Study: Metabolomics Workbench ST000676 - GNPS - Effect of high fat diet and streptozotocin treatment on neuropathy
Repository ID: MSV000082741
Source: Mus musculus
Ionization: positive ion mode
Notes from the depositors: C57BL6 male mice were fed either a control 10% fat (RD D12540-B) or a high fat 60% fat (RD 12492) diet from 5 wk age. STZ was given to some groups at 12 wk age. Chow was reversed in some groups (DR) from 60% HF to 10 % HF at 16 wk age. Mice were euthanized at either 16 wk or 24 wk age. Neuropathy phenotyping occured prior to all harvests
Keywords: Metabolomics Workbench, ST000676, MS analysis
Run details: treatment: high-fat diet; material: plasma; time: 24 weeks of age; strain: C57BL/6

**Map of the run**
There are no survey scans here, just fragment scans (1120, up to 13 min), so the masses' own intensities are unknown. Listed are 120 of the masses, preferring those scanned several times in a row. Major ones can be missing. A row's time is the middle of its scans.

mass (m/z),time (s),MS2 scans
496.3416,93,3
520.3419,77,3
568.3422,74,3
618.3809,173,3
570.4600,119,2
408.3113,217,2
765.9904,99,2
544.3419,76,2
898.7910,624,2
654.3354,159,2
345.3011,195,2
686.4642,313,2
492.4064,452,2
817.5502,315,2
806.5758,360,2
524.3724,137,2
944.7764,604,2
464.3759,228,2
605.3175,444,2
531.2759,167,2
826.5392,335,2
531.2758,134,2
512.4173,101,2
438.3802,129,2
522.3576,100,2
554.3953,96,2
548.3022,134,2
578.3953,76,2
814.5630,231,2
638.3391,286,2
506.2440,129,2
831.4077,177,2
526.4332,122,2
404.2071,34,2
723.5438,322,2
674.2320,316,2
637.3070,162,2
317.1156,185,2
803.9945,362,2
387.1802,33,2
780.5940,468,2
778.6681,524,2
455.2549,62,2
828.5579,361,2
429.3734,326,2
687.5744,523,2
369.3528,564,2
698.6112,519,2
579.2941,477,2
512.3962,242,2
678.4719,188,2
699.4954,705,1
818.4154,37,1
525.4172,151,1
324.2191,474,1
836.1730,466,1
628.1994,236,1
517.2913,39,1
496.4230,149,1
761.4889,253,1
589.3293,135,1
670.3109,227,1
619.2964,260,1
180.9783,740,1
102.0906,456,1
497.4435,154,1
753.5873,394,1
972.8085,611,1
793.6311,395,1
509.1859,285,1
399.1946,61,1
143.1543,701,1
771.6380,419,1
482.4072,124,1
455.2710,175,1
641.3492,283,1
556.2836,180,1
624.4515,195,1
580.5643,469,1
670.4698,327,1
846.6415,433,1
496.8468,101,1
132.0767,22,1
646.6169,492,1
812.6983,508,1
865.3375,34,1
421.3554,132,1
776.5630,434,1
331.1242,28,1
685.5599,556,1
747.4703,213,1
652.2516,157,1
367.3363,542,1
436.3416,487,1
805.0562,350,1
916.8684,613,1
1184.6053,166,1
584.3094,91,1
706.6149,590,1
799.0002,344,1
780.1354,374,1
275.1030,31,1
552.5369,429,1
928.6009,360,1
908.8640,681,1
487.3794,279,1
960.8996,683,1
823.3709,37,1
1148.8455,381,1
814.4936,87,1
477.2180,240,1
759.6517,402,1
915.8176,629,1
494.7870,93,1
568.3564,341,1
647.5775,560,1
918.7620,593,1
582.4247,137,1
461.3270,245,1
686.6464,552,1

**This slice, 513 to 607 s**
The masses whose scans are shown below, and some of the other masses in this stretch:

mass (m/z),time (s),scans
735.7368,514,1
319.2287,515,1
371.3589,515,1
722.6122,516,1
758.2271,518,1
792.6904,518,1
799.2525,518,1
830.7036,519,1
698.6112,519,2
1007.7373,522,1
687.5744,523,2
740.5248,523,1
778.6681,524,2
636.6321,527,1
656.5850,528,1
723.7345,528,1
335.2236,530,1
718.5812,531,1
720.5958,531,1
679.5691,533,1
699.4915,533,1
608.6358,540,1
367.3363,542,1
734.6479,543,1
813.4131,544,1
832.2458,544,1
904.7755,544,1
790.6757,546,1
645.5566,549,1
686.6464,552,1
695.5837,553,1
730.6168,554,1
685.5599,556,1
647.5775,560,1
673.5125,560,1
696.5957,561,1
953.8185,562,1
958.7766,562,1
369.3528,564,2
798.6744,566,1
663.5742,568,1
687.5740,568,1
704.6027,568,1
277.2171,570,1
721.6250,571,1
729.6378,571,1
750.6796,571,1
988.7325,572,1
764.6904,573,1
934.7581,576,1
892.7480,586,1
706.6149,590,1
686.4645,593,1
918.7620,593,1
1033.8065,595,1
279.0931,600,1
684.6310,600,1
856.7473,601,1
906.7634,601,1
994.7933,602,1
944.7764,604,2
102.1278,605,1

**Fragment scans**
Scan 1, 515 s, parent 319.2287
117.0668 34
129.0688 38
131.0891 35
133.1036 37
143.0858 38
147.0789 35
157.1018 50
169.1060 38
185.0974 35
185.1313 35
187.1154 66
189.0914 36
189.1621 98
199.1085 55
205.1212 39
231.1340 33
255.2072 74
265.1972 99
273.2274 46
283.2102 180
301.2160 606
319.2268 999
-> Composition C20H31O3+; not identified further. Confidence 1.00.
Fragment ions: 319.2268 = C20H31O3+ (precursor); 301.2160 = C20H29O2+; 265.1972 = C20H25+; 205.1212 = C13H17O2+; 189.1621 = C14H21+; 189.0914 = C12H13O2+; 185.1313 = C14H17+; 157.1018 = C12H13+; 147.0789 = C10H11O+; 143.0858 = C11H11+; 129.0688 = C10H9+

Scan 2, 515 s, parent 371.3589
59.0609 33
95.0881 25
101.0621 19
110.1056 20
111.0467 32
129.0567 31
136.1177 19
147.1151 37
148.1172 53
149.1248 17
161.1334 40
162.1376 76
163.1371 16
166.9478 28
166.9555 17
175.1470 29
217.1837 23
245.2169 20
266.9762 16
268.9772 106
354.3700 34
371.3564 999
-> By mass alone: 161.1334 C12H17+, 59.0609 C2H7N2+.

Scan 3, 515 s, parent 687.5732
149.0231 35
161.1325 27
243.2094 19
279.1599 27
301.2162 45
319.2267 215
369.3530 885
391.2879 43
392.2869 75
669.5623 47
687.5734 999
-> Likely formula C47H74O3 ([M+H]+, ion C47H75O3+). A better scan would help confirm this. Confidence 0.85.
Fragment ions: 687.5734 = C47H75O3+ (precursor); 669.5623 = C47H73O2+; 369.3530 = C27H45+; 319.2267 = C20H31O3+; 301.2162 = C20H29O2+

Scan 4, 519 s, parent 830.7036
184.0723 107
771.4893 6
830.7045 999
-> Likely the lipid PC O-40:1 (C48H96NO7P, [M+H]+). Confidence 0.82.
Fragment ions: 830.7045 = C48H97NO7P+ (precursor); 184.0723 = C5H15NO4P+

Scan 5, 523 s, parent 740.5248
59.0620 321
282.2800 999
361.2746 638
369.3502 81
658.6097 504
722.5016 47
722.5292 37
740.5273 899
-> Tentative composition C39H76NNaO8P+. This ion alone may not settle the call. Confidence 0.68.
Fragment ions: 740.5273 = C39H76NNaO8P+ (precursor); 282.2800 = C18H36NO+

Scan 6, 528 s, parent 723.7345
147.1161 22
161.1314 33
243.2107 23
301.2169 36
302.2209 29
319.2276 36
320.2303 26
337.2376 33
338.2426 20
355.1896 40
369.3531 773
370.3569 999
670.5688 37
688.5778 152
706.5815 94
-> Ranked ion formulas (unconfirmed): C46H95N2O3+, score 0.23.

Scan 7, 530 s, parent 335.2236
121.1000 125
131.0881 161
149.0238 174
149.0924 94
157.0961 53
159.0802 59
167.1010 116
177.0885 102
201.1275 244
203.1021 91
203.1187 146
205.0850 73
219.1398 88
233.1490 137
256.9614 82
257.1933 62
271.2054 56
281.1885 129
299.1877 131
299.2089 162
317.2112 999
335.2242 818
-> Likely formula C20H30O4 ([M+H]+, ion C20H31O4+). Confidence 0.73. Class: Fatty Acyls.
Fragment ions: 335.2242 = C20H31O4+ (precursor); 317.2112 = C20H29O3+; 281.1885 = C20H25O+; 271.2054 = C19H27O+; 219.1398 = C14H19O2+; 205.0850 = C12H13O3+; 201.1275 = C14H17O+; 159.0802 = C11H11O+; 149.0238 = C8H5O3+; 121.1000 = C9H13+

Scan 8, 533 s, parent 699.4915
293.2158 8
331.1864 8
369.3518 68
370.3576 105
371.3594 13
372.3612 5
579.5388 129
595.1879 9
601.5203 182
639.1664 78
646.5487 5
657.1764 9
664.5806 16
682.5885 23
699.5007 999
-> Likely the lipid PA 34:0 (C37H73O8P, [M+Na]+). A better scan would help confirm this. Confidence 0.76.
Fragment ions: 699.5007 = C37H73NaO8P+ (precursor); 601.5203 = C37H70NaO4+

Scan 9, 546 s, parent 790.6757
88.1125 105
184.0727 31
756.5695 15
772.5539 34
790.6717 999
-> Tentative composition C45H93NO7P+. Confidence 0.68. Class: Glycerophospholipids.
Fragment ions: 790.6717 = C45H93NO7P+ (precursor); 184.0727 = C5H15NO4P+; 88.1125 = C5H14N+

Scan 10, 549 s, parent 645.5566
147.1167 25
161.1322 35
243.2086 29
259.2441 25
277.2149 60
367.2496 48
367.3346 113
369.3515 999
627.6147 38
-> A weak lead: CE 18:4, C45H72O2, [M+H]+. Confidence 0.60.
Fragment ions: 369.3515 = C27H45+; 367.3346 = C27H43+; 277.2149 = C18H29O2+

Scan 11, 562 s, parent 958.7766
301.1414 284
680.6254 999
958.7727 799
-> Tentative composition C56H105NNaO9+. This ion alone may not settle the call. Confidence 0.69.
Fragment ions: 958.7727 = C56H105NNaO9+ (precursor); 680.6254 = C44H83NNaO2+

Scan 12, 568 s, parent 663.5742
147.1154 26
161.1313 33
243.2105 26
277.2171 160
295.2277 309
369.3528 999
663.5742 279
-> Likely formula C45H74O3 ([M+H]+, ion C45H75O3+). Confidence 1.00.
Chance of each structure for C45H74O3 [M+H]+: CCCCCc1oc(CCCCCCC(=O)OC2CCC3(C)C(=CCC4C3CCC3(C)C(C(C)CCCC(C)C)CCC43)C2)c(C)c1C: 0.14; something else: 0.86
Fragment ions: 663.5742 = C45H75O3+ (precursor); 369.3528 = C27H45+; 295.2277 = C18H31O3+; 277.2171 = C18H29O2+

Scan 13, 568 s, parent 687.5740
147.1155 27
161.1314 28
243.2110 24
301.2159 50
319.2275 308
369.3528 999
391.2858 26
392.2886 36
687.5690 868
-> A weak lead: CE 20:5;O, C47H74O3, [M+H]+. This ion alone may not settle the call. Confidence 0.51.
Fragment ions: 687.5690 = C47H75O3+ (precursor); 369.3528 = C27H45+; 319.2275 = C20H31O3+; 301.2159 = C20H29O2+

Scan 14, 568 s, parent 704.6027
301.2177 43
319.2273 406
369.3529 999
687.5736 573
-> Comes out with scan 13, and the two masses fit one molecule, C47H74O3, as [M+H]+ there and [M+NH4]+ here. Likely the lipid CE 20:5;O (C47H74O3, [M+NH4]+). Confidence 0.88.
Fragment ions: 687.5736 = C47H75O3+; 369.3529 = C27H45+; 319.2273 = C20H31O3+; 301.2177 = C20H29O2+

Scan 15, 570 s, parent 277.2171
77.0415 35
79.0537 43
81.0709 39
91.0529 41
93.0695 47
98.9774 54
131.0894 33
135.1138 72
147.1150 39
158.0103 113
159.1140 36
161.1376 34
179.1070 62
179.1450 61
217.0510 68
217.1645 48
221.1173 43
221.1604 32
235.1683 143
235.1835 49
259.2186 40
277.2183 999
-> Composition C18H29O2+; not identified further.

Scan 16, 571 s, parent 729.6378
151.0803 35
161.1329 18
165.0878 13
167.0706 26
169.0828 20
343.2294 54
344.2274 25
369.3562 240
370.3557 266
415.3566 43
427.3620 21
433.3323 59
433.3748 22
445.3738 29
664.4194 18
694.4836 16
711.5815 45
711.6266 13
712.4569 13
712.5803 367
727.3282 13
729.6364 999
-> Tentative composition C45H86NaO5+. This ion alone may not settle the call.

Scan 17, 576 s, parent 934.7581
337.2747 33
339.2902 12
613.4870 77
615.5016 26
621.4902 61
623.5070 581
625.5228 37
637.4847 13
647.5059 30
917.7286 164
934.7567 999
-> Likely formula C59H96O7 ([M+NH4]+, ion C59H100NO7+). Confidence 0.89. Class: Glycerolipids.
Fragment ions: 934.7567 = C59H100NO7+ (precursor); 917.7286 = C59H97O7+; 647.5059 = C43H67O4+; 625.5228 = C41H69O4+; 623.5070 = C41H67O4+; 621.4902 = C41H65O4+; 615.5016 = C39H67O5+; 613.4870 = C39H65O5+; 337.2747 = C21H37O3+

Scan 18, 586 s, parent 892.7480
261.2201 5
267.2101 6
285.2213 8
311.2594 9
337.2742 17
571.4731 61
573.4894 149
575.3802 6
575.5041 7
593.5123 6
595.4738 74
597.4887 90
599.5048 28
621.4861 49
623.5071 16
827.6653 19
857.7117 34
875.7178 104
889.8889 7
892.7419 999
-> Tentative composition C57H98NO6+.
Fragment ions: 892.7419 = C57H98NO6+ (precursor); 875.7178 = C57H95O6+; 623.5071 = C41H67O4+; 621.4861 = C41H65O4+; 599.5048 = C39H67O4+; 597.4887 = C39H65O4+; 595.4738 = C39H63O4+; 575.5041 = C37H67O4+; 573.4894 = C37H65O4+; 571.4731 = C37H63O4+; 337.2742 = C21H37O3+; 311.2594 = C19H35O3+; 285.2213 = C20H29O+; 267.2101 = C20H27+

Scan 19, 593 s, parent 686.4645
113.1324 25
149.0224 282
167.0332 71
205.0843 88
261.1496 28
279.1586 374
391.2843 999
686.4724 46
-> Tentative composition C40H64NO8+. This ion alone may not settle the call. Confidence 0.54.
Fragment ions: 391.2843 = C24H39O4+; 279.1586 = C16H23O4+; 205.0843 = C12H13O3+; 167.0332 = C8H7O4+; 149.0224 = C8H5O3+

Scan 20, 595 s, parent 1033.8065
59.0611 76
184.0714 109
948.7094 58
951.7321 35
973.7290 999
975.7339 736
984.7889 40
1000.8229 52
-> Tentative composition C67H105N2O6+. This ion alone may not settle the call. Confidence 0.75.
Fragment ions: 973.7290 = C65H97O6+; 948.7094 = C62H94NO6+; 59.0611 = C2H7N2+

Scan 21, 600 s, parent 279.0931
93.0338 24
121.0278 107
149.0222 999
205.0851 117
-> Ranked ion formulas (unconfirmed): C12H15N4O2S+, score 0.18.

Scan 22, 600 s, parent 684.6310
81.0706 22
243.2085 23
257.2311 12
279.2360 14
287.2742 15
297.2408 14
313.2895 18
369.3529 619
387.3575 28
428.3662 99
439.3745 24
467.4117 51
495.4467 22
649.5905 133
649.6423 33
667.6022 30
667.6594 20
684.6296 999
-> Likely formula C45H78O3 ([M+NH4]+, ion C45H82NO3+). Confidence 0.88. Class: Steroids and steroid derivatives.
Fragment ions: 684.6296 = C45H82NO3+ (precursor); 667.6022 = C45H79O3+; 649.5905 = C45H77O2+; 369.3529 = C27H45+

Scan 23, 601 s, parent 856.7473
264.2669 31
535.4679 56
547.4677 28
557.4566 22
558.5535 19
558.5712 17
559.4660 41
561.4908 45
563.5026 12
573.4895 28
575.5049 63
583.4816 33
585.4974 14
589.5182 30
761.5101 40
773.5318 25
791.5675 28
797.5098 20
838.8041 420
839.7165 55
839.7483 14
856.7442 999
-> Tentative composition C54H98NO6+.

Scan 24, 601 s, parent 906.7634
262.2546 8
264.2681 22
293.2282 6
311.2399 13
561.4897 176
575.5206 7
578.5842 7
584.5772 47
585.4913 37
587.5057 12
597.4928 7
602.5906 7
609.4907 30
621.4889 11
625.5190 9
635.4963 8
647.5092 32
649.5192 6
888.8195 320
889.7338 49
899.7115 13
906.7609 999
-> Composition C58H100NO6+; not identified further. Confidence 0.99. Class: Glycerolipids.
Fragment ions: 906.7609 = C58H100NO6+ (precursor); 889.7338 = C58H97O6+; 647.5092 = C43H67O4+; 609.4907 = C40H65O4+; 585.4913 = C38H65O4+; 584.5772 = C40H74NO+; 561.4897 = C36H65O4+; 264.2681 = C18H34N+

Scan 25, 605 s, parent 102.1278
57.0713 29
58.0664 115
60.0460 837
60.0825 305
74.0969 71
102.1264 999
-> Likely formula C6H15N ([M+H]+, ion C6H16N+).

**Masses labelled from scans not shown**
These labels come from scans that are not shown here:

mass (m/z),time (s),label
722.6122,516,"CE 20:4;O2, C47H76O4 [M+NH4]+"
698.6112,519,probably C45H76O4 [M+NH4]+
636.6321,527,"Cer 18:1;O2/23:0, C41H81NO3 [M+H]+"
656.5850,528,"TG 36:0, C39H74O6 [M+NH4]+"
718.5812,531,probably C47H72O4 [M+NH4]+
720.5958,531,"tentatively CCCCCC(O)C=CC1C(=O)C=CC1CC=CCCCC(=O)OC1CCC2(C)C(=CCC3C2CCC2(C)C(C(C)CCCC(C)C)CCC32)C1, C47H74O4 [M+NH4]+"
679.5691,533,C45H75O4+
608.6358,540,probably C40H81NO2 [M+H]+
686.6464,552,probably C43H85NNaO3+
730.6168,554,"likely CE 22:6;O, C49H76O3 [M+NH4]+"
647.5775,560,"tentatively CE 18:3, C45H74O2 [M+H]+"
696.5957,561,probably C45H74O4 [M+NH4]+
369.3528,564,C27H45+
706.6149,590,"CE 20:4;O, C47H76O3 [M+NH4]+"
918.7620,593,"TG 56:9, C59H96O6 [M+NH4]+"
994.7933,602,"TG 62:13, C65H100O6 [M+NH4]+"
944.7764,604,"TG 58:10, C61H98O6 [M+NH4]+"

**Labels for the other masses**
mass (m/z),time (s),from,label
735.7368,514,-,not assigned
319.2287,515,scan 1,C20H31O3+
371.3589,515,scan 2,not assigned
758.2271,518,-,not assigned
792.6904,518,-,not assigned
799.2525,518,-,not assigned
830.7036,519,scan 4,"likely PC O-40:1, C48H96NO7P [M+H]+"
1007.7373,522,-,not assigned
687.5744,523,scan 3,probably C47H74O3 [M+H]+
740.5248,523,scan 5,tentatively C39H76NNaO8P+
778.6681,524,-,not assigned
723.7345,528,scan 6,not assigned
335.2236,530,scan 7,probably C20H30O4 [M+H]+
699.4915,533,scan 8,"likely PA 34:0, C37H73O8P [M+Na]+"
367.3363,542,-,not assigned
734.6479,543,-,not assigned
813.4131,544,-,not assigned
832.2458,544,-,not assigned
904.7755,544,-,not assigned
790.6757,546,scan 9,tentatively C45H93NO7P+
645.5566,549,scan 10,"tentatively CE 18:4, C45H72O2 [M+H]+"
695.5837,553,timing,probably [M+H-H2O]+ of the molecule that gives 730.6168 (likely CE 22:6;O)
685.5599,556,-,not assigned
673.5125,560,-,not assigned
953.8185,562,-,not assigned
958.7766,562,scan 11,tentatively C56H105NNaO9+
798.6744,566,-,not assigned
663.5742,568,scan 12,probably C45H74O3 [M+H]+
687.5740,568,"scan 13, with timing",probably [M+H]+ of the molecule that gives 704.6027 (likely CE 20:5;O)
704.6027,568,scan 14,"likely CE 20:5;O, C47H74O3 [M+NH4]+"
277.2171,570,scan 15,probably C18H29O2+
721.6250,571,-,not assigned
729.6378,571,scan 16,tentatively C45H86NaO5+
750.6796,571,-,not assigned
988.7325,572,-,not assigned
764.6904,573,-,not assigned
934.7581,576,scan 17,probably C59H96O7 [M+NH4]+
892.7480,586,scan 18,tentatively C57H98NO6+
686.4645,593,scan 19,tentatively C40H64NO8+
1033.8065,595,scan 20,tentatively C67H105N2O6+
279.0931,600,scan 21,not assigned
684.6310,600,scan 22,probably C45H78O3 [M+NH4]+
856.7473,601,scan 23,tentatively C54H98NO6+
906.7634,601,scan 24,C58H100NO6+
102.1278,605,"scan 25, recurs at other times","probably C6H15N [M+H]+ (perhaps background, or a peak's tail)"

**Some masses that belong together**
- At 554 s, 2 masses probably come from one molecule, likely CE 22:6;O (C49H76O3): 730.6168 [M+NH4]+ and 695.5837 [M+H-H2O]+.
- At 568 s, 2 masses probably come from one molecule, likely CE 20:5;O (C47H74O3): 704.6027 [M+NH4]+ and 687.5740 [M+H]+.